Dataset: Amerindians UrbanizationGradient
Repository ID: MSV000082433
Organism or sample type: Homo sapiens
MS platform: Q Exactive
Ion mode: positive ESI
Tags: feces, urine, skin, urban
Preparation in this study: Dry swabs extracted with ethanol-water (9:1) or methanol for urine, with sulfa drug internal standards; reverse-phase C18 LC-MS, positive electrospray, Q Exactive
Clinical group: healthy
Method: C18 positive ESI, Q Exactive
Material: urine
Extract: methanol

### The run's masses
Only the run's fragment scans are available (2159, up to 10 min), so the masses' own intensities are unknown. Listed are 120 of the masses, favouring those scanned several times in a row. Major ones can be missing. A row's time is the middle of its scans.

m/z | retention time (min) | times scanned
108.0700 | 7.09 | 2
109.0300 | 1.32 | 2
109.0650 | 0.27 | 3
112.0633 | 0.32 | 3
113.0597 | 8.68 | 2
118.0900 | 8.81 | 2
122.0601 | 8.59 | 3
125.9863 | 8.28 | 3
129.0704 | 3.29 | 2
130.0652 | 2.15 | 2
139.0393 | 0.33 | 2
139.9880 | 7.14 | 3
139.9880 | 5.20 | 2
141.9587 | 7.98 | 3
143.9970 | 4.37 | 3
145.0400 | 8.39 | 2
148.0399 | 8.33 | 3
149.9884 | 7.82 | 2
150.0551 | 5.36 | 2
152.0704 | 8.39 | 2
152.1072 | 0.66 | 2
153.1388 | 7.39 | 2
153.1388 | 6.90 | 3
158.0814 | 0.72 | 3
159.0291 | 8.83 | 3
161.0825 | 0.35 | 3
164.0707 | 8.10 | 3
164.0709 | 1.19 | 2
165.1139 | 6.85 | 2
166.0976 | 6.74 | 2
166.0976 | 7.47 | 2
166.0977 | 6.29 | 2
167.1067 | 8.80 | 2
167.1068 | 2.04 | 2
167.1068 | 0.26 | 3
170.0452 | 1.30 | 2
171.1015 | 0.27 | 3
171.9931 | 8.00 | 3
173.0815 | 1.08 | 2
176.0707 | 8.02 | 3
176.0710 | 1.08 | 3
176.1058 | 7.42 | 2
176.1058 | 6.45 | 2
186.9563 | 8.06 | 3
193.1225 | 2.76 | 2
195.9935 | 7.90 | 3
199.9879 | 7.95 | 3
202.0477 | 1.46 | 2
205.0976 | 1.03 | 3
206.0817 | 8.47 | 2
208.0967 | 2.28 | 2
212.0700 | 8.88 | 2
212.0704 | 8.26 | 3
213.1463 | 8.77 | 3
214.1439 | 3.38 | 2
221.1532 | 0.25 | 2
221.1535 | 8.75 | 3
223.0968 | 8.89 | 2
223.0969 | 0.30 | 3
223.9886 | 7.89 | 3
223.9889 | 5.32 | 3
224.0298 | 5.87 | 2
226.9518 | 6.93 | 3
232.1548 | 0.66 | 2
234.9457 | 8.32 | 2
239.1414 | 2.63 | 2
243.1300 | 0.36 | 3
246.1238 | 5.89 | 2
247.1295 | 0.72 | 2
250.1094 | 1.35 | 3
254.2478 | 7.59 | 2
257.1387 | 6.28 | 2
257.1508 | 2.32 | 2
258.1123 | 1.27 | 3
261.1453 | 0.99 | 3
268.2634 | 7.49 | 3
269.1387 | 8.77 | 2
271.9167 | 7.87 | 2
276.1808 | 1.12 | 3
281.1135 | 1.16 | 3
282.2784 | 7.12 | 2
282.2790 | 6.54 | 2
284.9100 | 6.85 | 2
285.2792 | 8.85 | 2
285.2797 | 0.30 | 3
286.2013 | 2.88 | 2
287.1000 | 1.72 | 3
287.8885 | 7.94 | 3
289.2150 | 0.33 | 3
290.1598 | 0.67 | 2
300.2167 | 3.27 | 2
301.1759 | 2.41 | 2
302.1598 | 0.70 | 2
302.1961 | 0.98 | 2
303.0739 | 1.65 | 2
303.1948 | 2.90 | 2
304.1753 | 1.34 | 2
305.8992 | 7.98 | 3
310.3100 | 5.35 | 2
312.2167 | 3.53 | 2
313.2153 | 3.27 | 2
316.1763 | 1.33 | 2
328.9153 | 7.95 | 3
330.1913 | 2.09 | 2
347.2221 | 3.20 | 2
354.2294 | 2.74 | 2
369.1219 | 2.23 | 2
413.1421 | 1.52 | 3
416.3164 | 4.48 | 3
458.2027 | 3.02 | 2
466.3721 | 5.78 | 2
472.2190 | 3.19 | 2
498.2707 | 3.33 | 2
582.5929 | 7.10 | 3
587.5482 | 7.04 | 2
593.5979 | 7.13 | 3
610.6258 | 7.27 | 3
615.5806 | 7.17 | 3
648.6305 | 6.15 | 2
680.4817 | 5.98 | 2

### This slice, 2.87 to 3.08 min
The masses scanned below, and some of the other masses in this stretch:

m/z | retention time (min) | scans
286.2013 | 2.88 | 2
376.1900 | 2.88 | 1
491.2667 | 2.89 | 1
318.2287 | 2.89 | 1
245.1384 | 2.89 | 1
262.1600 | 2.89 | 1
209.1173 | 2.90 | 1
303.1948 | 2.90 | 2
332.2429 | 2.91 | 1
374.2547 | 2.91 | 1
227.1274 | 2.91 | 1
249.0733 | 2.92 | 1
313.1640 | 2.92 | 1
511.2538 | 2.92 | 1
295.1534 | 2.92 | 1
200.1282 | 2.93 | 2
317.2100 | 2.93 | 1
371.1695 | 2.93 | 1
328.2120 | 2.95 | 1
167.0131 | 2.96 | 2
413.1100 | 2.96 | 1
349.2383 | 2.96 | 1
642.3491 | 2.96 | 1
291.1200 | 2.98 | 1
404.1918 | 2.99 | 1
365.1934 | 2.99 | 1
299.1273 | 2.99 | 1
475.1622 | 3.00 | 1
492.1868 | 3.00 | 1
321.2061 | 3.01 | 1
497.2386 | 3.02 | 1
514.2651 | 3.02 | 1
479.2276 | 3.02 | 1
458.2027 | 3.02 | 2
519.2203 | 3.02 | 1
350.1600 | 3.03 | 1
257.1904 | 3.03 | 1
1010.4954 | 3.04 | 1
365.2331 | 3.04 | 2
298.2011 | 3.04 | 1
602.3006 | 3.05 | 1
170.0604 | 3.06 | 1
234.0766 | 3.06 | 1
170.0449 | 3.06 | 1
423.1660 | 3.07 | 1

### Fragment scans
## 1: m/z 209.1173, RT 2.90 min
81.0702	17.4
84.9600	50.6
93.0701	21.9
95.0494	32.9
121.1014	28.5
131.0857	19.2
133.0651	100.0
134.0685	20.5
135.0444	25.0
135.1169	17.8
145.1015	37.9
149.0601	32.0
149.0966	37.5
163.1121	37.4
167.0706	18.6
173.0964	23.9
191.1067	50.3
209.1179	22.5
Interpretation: The ion is C12H17O3+.
Annotated peaks: 81.0702 C6H9+; 93.0701 C7H9+; 95.0494 C6H7O+; 121.1014 C9H13+; 131.0857 C10H11+; 133.0651 C9H9O+; 135.0444 C8H7O2+; 135.1169 C10H15+; 145.1015 C11H13+; 149.0601 C9H9O2+; 149.0966 C10H13O+; 163.1121 C11H15O+; 167.0706 C9H11O3+; 173.0964 C12H13O+; 191.1067 C12H15O2+; 209.1179 C12H17O3+ (precursor)

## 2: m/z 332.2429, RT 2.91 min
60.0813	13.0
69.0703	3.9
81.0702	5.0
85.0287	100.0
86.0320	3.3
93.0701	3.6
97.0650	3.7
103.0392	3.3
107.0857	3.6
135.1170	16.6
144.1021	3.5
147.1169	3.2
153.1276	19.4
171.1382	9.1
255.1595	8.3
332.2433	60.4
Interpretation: CAR 10:0;O, C17H33NO5, [M+H]+; acylcarnitine by its class-specific fragments.
Annotated peaks: 60.0813 C3H10N+; 81.0702 C6H9+; 85.0287 C4H5O2+; 135.1170 C10H15+; 153.1276 C10H17O+; 171.1382 C10H19O2+; 255.1595 C14H23O4+; 332.2433 C17H34NO5+ (precursor)

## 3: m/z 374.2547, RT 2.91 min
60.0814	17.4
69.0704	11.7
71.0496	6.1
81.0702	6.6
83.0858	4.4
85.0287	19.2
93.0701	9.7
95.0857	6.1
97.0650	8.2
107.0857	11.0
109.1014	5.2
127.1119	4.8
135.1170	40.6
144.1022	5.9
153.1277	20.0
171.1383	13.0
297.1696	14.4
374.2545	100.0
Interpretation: Level 3: CAR 12:1;O2 | C19H35NO6 | [M+H]+. The places of the oxygens and of any double bond are not determined.
Annotated peaks: 60.0814 C3H10N+; 69.0704 C5H9+; 71.0496 C4H7O+; 81.0702 C6H9+; 83.0858 C6H11+; 85.0287 C4H5O2+; 93.0701 C7H9+; 95.0857 C7H11+; 97.0650 C6H9O+; 107.0857 C8H11+; 109.1014 C8H13+; 127.1119 C8H15O+; 135.1170 C10H15+; 144.1022 C7H14NO2+; 153.1277 C10H17O+; 171.1383 C10H19O2+; 297.1696 C16H25O5+; 374.2545 C19H36NO6+ (precursor)

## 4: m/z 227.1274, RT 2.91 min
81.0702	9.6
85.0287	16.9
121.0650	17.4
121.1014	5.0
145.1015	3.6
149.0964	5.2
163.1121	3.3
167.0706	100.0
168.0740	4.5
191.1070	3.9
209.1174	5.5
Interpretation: The ion is C12H19O4+.
Annotated peaks: 81.0702 C6H9+; 85.0287 C4H5O2+; 121.0650 C8H9O+; 121.1014 C9H13+; 149.0964 C10H13O+; 167.0706 C9H11O3+; 209.1174 C12H17O3+

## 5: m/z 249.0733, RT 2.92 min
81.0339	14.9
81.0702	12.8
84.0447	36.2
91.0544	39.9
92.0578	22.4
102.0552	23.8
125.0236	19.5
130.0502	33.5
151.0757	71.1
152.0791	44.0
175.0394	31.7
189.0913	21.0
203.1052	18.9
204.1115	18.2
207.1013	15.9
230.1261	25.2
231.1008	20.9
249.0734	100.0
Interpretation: The ion is C11H14NaO5+. This ion alone may not settle the call.

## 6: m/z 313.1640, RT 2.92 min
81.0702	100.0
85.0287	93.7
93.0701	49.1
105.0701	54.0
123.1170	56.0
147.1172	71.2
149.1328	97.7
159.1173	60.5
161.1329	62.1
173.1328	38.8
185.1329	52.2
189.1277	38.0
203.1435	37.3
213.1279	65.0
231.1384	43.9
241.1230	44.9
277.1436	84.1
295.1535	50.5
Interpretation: Tentative composition C16H25O6+.
Annotated peaks: 81.0702 C6H9+; 85.0287 C4H5O2+; 93.0701 C7H9+; 105.0701 C8H9+; 123.1170 C9H15+; 147.1172 C11H15+; 149.1328 C11H17+; 159.1173 C12H15+; 161.1329 C12H17+; 173.1328 C13H17+; 185.1329 C14H17+; 189.1277 C13H17O+; 203.1435 C14H19O+; 213.1279 C15H17O+; 231.1384 C15H19O2+; 241.1230 C16H17O2+; 277.1436 C16H21O4+; 295.1535 C16H23O5+

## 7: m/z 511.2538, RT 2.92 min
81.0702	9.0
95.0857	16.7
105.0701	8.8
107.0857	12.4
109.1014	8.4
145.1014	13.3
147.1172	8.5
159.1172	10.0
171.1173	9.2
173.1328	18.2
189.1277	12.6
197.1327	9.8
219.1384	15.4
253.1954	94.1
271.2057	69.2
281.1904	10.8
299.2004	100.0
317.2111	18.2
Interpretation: Likely formula C26H38O10 ([M+H]+, ion C26H39O10+).
Annotated peaks: 81.0702 C6H9+; 95.0857 C7H11+; 105.0701 C8H9+; 107.0857 C8H11+; 109.1014 C8H13+; 145.1014 C11H13+; 147.1172 C11H15+; 159.1172 C12H15+; 171.1173 C13H15+; 173.1328 C13H17+; 189.1277 C13H17O+; 197.1327 C15H17+; 219.1384 C14H19O2+; 253.1954 C19H25+; 271.2057 C19H27O+; 281.1904 C20H25O+; 299.2004 C20H27O2+; 317.2111 C20H29O3+

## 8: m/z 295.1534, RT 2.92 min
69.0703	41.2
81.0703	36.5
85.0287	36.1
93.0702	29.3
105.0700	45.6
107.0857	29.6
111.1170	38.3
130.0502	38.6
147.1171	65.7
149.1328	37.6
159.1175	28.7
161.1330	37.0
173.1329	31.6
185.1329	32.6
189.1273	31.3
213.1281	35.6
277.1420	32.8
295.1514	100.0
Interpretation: Tentative composition C14H24NaO5+. This ion alone may not settle the call.
Annotated peaks: 69.0703 C5H9+; 81.0703 C6H9+; 85.0287 C4H5O2+; 93.0702 C7H9+; 105.0700 C8H9+; 107.0857 C8H11+; 111.1170 C8H15+; 147.1171 C11H15+; 149.1328 C11H17+; 159.1175 C12H15+; 161.1330 C12H17+; 173.1329 C13H17+; 189.1273 C13H17O+; 277.1420 C14H22NaO4+; 295.1514 C14H24NaO5+ (precursor)

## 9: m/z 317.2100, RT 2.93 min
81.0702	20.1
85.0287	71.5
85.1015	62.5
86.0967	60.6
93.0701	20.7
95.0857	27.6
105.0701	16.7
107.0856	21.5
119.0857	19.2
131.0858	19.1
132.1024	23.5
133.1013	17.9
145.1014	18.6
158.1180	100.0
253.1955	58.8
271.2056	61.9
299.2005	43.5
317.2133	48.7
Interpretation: Precursor loses H2O to 299.2005, CH2O2 to 271.2056, CH2O2 + H2O to 253.1955. Fragments with one fitting formula: 145.1014 C11H13+, 133.1013 C10H13+, 131.0858 C10H11+, 119.0857 C9H11+, 107.0856 C8H11+, 105.0701 C8H9+, 95.0857 C7H11+, 93.0701 C7H9+, 86.0967 C5H12N+, 85.1015 C6H13+, 85.0287 C4H5O2+, 81.0702 C6H9+. Often a marker: 86.0967 (leucine or isoleucine immonium); isomers are possible. Formula: undetermined. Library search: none.

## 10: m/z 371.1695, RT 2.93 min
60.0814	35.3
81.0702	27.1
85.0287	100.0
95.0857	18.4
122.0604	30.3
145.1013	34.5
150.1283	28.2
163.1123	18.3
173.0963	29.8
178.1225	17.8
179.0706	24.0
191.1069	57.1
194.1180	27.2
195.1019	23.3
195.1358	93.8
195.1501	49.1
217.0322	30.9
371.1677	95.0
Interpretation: Tentative composition C16H28NaO8+. A better scan would help confirm this.
Annotated peaks: 81.0702 C6H9+; 85.0287 C4H5O2+; 95.0857 C7H11+; 145.1013 C11H13+; 163.1123 C11H15O+; 173.0963 C12H13O+; 179.0706 C10H11O3+; 191.1069 C12H15O2+; 195.1019 C11H15O3+; 195.1358 C10H20NaO2+; 217.0322 C6H10NaO7+; 371.1677 C16H28NaO8+ (precursor)

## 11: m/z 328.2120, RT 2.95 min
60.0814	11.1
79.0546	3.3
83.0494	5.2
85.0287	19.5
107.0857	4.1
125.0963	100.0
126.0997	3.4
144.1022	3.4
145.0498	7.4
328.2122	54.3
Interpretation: Tentative composition C17H30NO5+.
Annotated peaks: 60.0814 C3H10N+; 83.0494 C5H7O+; 85.0287 C4H5O2+; 107.0857 C8H11+; 125.0963 C8H13O+; 145.0498 C6H9O4+; 328.2122 C17H30NO5+ (precursor)

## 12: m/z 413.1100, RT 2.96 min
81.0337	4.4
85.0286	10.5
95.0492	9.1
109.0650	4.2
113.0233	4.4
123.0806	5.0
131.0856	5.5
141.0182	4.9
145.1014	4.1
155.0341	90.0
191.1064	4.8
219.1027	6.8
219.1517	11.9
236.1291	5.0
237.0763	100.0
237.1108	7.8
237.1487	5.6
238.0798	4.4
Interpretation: Fragments with one fitting formula: 131.0856 C10H11+, 85.0286 C4H5O2+. Formula: undetermined. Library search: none.

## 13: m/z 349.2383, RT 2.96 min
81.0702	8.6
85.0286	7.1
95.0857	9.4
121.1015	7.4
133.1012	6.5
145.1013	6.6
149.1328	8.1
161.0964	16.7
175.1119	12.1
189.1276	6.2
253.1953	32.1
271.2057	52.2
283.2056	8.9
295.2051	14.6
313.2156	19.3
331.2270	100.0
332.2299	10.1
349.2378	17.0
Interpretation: The ion is C21H33O4+. Likely class: Steroids and steroid derivatives.
Annotated peaks: 81.0702 C6H9+; 85.0286 C4H5O2+; 95.0857 C7H11+; 121.1015 C9H13+; 133.1012 C10H13+; 145.1013 C11H13+; 149.1328 C11H17+; 161.0964 C11H13O+; 175.1119 C12H15O+; 189.1276 C13H17O+; 253.1953 C19H25+; 271.2057 C19H27O+; 283.2056 C20H27O+; 295.2051 C21H27O+; 313.2156 C21H29O2+; 331.2270 C21H31O3+; 349.2378 C21H33O4+ (precursor)

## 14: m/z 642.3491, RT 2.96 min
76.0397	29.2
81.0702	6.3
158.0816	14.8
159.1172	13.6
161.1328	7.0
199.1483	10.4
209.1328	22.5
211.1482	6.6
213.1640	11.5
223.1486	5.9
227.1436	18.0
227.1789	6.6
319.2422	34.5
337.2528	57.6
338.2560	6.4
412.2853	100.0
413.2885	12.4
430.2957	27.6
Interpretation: [M+H]+ of C32H51NO12; a weak lead is CC(CCC(=O)NCC(=O)O)C1CCC2C3C(O)CC4CC(OC5OC(C(=O)O)C(O)C(O)C5O)CCC4(C)C3CC(O)C12C or something close to it. Likely class: Steroids and steroid derivatives.
Structure candidates for C32H51NO12 [M+H]+, most likely first: CC(CCC(=O)NCC(=O)O)C1CCC2C3C(O)CC4CC(OC5OC(C(=O)O)C(O)C(O)C5O)CCC4(C)C3CC(O)C12C: 13%; CC(CCC(=O)NCC(=O)O)C1CCC2C3CCC4CC(OC5OC(C(=O)O)C(O)C(O)C5O)CC(O)C4(C)C3CC(O)C12C: 4%; CC(CCC(=O)NCC(=O)O)C1CCC2C3C(O)CC4CC(O)CCC4(C)C3CC(OC3OC(C(=O)O)C(O)C(O)C3O)C12C (in silico): 3%; none of these: 80%
Annotated peaks: 76.0397 C2H6NO2+; 81.0702 C6H9+; 158.0816 C7H12NO3+; 159.1172 C12H15+; 161.1328 C12H17+; 199.1483 C15H19+; 209.1328 C16H17+; 211.1482 C16H19+; 213.1640 C16H21+; 223.1486 C17H19+; 227.1436 C16H19O+; 227.1789 C17H23+; 319.2422 C24H31+; 337.2528 C24H33O+; 412.2853 C26H38NO3+; 430.2957 C26H40NO4+

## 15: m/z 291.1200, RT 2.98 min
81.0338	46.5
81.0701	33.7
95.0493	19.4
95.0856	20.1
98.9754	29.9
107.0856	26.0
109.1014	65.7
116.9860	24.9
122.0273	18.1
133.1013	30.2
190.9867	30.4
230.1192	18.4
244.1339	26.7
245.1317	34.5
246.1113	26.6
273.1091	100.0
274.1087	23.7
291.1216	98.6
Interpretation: Tentative composition C14H20NaO5+.
Structure candidates for C14H20O5 [M+Na]+, most likely first: CC1CCC2CC(=O)OC3OC4(C)CCC1C23OO4: 10%; CC1CCC2C(=O)COC3OC4(C)CCC1C32OO4: 6%; none of these: 84%
Annotated peaks: 81.0338 C5H5O+; 81.0701 C6H9+; 95.0493 C6H7O+; 95.0856 C7H11+; 107.0856 C8H11+; 109.1014 C8H13+; 133.1013 C10H13+; 273.1091 C14H18NaO4+; 291.1216 C14H20NaO5+ (precursor)

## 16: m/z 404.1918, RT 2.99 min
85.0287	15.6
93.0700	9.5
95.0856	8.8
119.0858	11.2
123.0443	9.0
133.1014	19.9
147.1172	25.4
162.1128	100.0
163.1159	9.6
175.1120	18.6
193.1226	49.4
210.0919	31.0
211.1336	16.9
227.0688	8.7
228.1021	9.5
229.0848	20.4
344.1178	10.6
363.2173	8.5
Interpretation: The ion is C18H30NO9+.
Annotated peaks: 85.0287 C4H5O2+; 93.0700 C7H9+; 95.0856 C7H11+; 119.0858 C9H11+; 123.0443 C7H7O2+; 133.1014 C10H13+; 147.1172 C11H15+; 162.1128 C7H16NO3+; 175.1120 C12H15O+; 193.1226 C12H17O2+; 210.0919 C14H12NO+; 211.1336 C12H19O3+

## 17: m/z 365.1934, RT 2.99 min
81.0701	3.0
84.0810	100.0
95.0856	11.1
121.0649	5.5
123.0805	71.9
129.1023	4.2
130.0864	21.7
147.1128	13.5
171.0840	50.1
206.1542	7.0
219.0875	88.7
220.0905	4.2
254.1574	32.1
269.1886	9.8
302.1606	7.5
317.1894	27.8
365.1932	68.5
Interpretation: Likely formula C16H32N2O3S2 ([M+H]+, ion C16H33N2O3S2+). Likely class: Carboxylic acids and derivatives.
Structure candidates for C16H32N2O3S2 [M+H]+, most likely first: CSCCC(CCCCC(=O)NCCCCC(N)C(=O)O)SC (in silico): 18%; none of these: 82%
Annotated peaks: 84.0810 C5H10N+; 95.0856 C7H11+; 121.0649 C8H9O+; 123.0805 C8H11O+; 129.1023 C6H13N2O+; 130.0864 C6H12NO2+; 147.1128 C6H15N2O2+; 171.0840 C9H15OS+; 206.1542 C13H20NO+; 219.0875 C10H19OS2+; 254.1574 C14H24NOS+; 302.1606 C15H28NOS2+; 317.1894 C15H29N2O3S+; 365.1932 C16H33N2O3S2+ (precursor)

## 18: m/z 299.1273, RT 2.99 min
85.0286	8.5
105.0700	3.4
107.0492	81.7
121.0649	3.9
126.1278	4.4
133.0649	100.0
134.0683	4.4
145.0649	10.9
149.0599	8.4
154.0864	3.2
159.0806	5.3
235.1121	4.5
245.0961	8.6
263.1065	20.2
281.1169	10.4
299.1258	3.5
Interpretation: C18H18O4, seen as [M+H]+. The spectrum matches Enterolactone, c1cc(O)cc(CC2C(=O)OCC2Cc2cccc(O)c2)c1 (MSI level 2).
Annotated peaks: 105.0700 C8H9+; 107.0492 C7H7O+; 121.0649 C8H9O+; 133.0649 C9H9O+; 145.0649 C10H9O+; 149.0599 C9H9O2+; 159.0806 C11H11O+; 235.1121 C17H15O+; 245.0961 C18H13O+; 263.1065 C18H15O2+; 281.1169 C18H17O3+; 299.1258 C18H19O4+ (precursor)

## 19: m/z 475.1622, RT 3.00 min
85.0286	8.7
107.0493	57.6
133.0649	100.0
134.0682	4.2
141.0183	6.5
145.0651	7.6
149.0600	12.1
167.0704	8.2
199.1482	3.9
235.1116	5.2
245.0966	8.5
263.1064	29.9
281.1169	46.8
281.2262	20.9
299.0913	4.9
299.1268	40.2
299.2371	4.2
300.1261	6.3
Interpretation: Likely formula C24H26O10 ([M+H]+, ion C24H27O10+). Likely class: Lignan glycosides.
Structure candidates for C24H26O10 [M+H]+, most likely first: Enterolactone 3''-glucuronide, O=C1OCC(Cc2cccc(OC3OC(C(=O)O)C(O)C(O)C3O)c2)C1Cc1cccc(O)c1: 36%; Enterolactone 3'-glucuronide, O=C1OCC(Cc2cccc(O)c2)C1Cc1cccc(OC2OC(C(=O)O)C(O)C(O)C2O)c1: 32%; none of these: 32%
Annotated peaks: 85.0286 C4H5O2+; 107.0493 C7H7O+; 133.0649 C9H9O+; 141.0183 C6H5O4+; 145.0651 C10H9O+; 149.0600 C9H9O2+; 167.0704 C9H11O3+; 235.1116 C17H15O+; 245.0966 C18H13O+; 263.1064 C18H15O2+; 281.1169 C18H17O3+; 299.0913 C17H15O5+; 299.1268 C18H19O4+

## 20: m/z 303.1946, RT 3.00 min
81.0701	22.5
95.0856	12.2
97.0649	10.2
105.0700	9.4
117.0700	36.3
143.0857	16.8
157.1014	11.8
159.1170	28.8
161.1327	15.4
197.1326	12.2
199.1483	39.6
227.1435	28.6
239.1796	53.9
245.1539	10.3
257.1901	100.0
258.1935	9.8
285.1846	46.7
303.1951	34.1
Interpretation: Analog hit: Damsin | C=C1C(=O)OC2C1CCC(C)C1CCC(=O)C12C | [M+H]+ | delta +54.0470 | +C4H6. That gives C19H26O3 ([M+H]+). The link is tentative.
Annotated peaks: 81.0701 C6H9+; 95.0856 C7H11+; 97.0649 C6H9O+; 105.0700 C8H9+; 117.0700 C9H9+; 143.0857 C11H11+; 157.1014 C12H13+; 159.1170 C12H15+; 161.1327 C12H17+; 197.1326 C15H17+; 199.1483 C15H19+; 227.1435 C16H19O+; 239.1796 C18H23+; 245.1539 C16H21O2+; 257.1901 C18H25O+; 285.1846 C19H25O2+; 303.1951 C19H27O3+ (precursor)

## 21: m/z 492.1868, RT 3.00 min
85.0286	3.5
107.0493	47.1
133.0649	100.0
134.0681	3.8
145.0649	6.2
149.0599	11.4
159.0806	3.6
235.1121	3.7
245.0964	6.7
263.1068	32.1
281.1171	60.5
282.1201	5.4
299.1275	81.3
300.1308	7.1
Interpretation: [M+NH4]+ of C24H26O10; a weak lead is Enterolactone 3''-glucuronide, O=C1OCC(Cc2cccc(OC3OC(C(=O)O)C(O)C(O)C3O)c2)C1Cc1cccc(O)c1 or something close to it. Likely class: Lignan glycosides.
Structure candidates for C24H26O10 [M+NH4]+, most likely first: Enterolactone 3''-glucuronide, O=C1OCC(Cc2cccc(OC3OC(C(=O)O)C(O)C(O)C3O)c2)C1Cc1cccc(O)c1: 26%; Enterolactone 3'-glucuronide, O=C1OCC(Cc2cccc(O)c2)C1Cc1cccc(OC2OC(C(=O)O)C(O)C(O)C2O)c1: 24%; none of these: 50%
Annotated peaks: 107.0493 C7H7O+; 133.0649 C9H9O+; 145.0649 C10H9O+; 149.0599 C9H9O2+; 245.0964 C18H13O+; 263.1068 C18H15O2+; 281.1171 C18H17O3+; 299.1275 C18H19O4+

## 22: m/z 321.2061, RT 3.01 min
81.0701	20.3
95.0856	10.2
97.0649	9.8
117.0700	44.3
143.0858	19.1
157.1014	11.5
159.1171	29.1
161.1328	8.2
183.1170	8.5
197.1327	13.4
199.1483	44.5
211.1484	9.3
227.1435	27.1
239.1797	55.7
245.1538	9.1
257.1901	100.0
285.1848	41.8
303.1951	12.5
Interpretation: The ion is C19H29O4+.
Annotated peaks: 81.0701 C6H9+; 95.0856 C7H11+; 97.0649 C6H9O+; 117.0700 C9H9+; 143.0858 C11H11+; 157.1014 C12H13+; 159.1171 C12H15+; 161.1328 C12H17+; 199.1483 C15H19+; 211.1484 C16H19+; 227.1435 C16H19O+; 239.1797 C18H23+; 245.1538 C16H21O2+; 257.1901 C18H25O+; 285.1848 C19H25O2+; 303.1951 C19H27O3+

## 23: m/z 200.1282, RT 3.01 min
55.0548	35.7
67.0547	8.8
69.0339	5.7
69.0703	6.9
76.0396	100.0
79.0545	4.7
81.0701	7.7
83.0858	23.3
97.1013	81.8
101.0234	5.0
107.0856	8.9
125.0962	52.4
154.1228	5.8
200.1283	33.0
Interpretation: Level 3: related to the [M+H-H2O]+ ion of 3-hydroxynonanoyl glycine, CCCCCCC(O)CC(=O)NCC(=O)O, with -CH2 (-14.0157 Da). Ion formula C10H18NO3+. The scaffold is a hypothesis.
Annotated peaks: 55.0548 C4H7+; 67.0547 C5H7+; 69.0339 C4H5O+; 69.0703 C5H9+; 76.0396 C2H6NO2+; 79.0545 C6H7+; 81.0701 C6H9+; 83.0858 C6H11+; 97.1013 C7H13+; 107.0856 C8H11+; 125.0962 C8H13O+; 154.1228 C9H16NO+; 200.1283 C10H18NO3+ (precursor)

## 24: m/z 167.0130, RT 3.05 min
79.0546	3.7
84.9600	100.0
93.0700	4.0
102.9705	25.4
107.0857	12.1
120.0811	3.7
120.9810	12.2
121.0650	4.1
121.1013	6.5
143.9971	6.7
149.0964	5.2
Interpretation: Likely inorganic or metal-containing ion.

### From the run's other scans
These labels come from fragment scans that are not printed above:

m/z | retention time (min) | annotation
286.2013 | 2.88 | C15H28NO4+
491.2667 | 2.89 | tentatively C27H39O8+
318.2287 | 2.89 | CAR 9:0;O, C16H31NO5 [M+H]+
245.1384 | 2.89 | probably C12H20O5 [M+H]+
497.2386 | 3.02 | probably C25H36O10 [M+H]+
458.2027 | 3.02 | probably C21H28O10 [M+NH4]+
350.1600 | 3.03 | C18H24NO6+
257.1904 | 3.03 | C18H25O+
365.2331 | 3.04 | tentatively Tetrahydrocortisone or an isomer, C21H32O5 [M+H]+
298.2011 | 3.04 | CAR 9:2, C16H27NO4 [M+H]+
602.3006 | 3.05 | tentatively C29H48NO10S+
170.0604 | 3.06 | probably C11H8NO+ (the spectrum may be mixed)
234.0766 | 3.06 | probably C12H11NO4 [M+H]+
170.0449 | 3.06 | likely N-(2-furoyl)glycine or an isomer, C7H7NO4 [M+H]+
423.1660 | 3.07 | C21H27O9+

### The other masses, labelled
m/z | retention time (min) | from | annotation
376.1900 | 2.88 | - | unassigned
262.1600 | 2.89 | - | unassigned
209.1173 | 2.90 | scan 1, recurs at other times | C12H17O3+ (perhaps background, or a peak's tail)
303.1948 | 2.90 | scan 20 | probably C19H26O3 [M+H]+
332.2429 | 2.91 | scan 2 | CAR 10:0;O, C17H33NO5 [M+H]+
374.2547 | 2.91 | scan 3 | CAR 12:1;O2, C19H35NO6 [M+H]+
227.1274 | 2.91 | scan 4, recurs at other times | C12H19O4+ (perhaps background, or a peak's tail)
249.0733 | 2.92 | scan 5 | probably C11H14NaO5+
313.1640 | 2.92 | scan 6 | tentatively C16H25O6+
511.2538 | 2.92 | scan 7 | probably C26H38O10 [M+H]+
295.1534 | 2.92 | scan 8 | tentatively C14H24NaO5+
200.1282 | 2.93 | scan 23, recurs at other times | C10H18NO3+ (perhaps background, or a peak's tail)
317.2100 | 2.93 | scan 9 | unassigned
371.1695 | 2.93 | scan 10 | tentatively C16H28NaO8+
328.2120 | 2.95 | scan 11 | tentatively C17H30NO5+
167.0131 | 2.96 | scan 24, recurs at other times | probably an inorganic or metal-containing ion (perhaps background, or a peak's tail)
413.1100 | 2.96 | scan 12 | unassigned
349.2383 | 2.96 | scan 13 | C21H33O4+
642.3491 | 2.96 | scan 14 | tentatively CC(CCC(=O)NCC(=O)O)C1CCC2C3C(O)CC4CC(OC5OC(C(=O)O)C(O)C(O)C5O)CCC4(C)C3CC(O)C12C or an isomer, C32H51NO12 [M+H]+
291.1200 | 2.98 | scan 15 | tentatively C14H20NaO5+
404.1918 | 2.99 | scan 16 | C18H30NO9+
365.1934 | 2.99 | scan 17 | probably C16H32N2O3S2 [M+H]+
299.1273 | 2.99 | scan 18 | putatively Enterolactone, C18H18O4 [M+H]+
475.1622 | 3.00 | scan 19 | probably C24H26O10 [M+H]+
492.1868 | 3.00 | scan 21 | tentatively Enterolactone 3''-glucuronide or an isomer, C24H26O10 [M+NH4]+
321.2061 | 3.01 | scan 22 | C19H29O4+
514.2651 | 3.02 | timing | probably [M+NH4]+ of the molecule that gives 497.2386 (C25H36O10)
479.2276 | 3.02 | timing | probably [M+H-H2O]+ of the molecule that gives 497.2386 (C25H36O10)
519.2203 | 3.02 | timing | probably [M+Na]+ of the molecule that gives 497.2386 (C25H36O10)
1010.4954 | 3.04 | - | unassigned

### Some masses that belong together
- At 3.02 min, 4 masses probably come from one molecule, C25H36O10: 497.2386 [M+H]+, 519.2203 [M+Na]+, 514.2651 [M+NH4]+ and 479.2276 [M+H-H2O]+.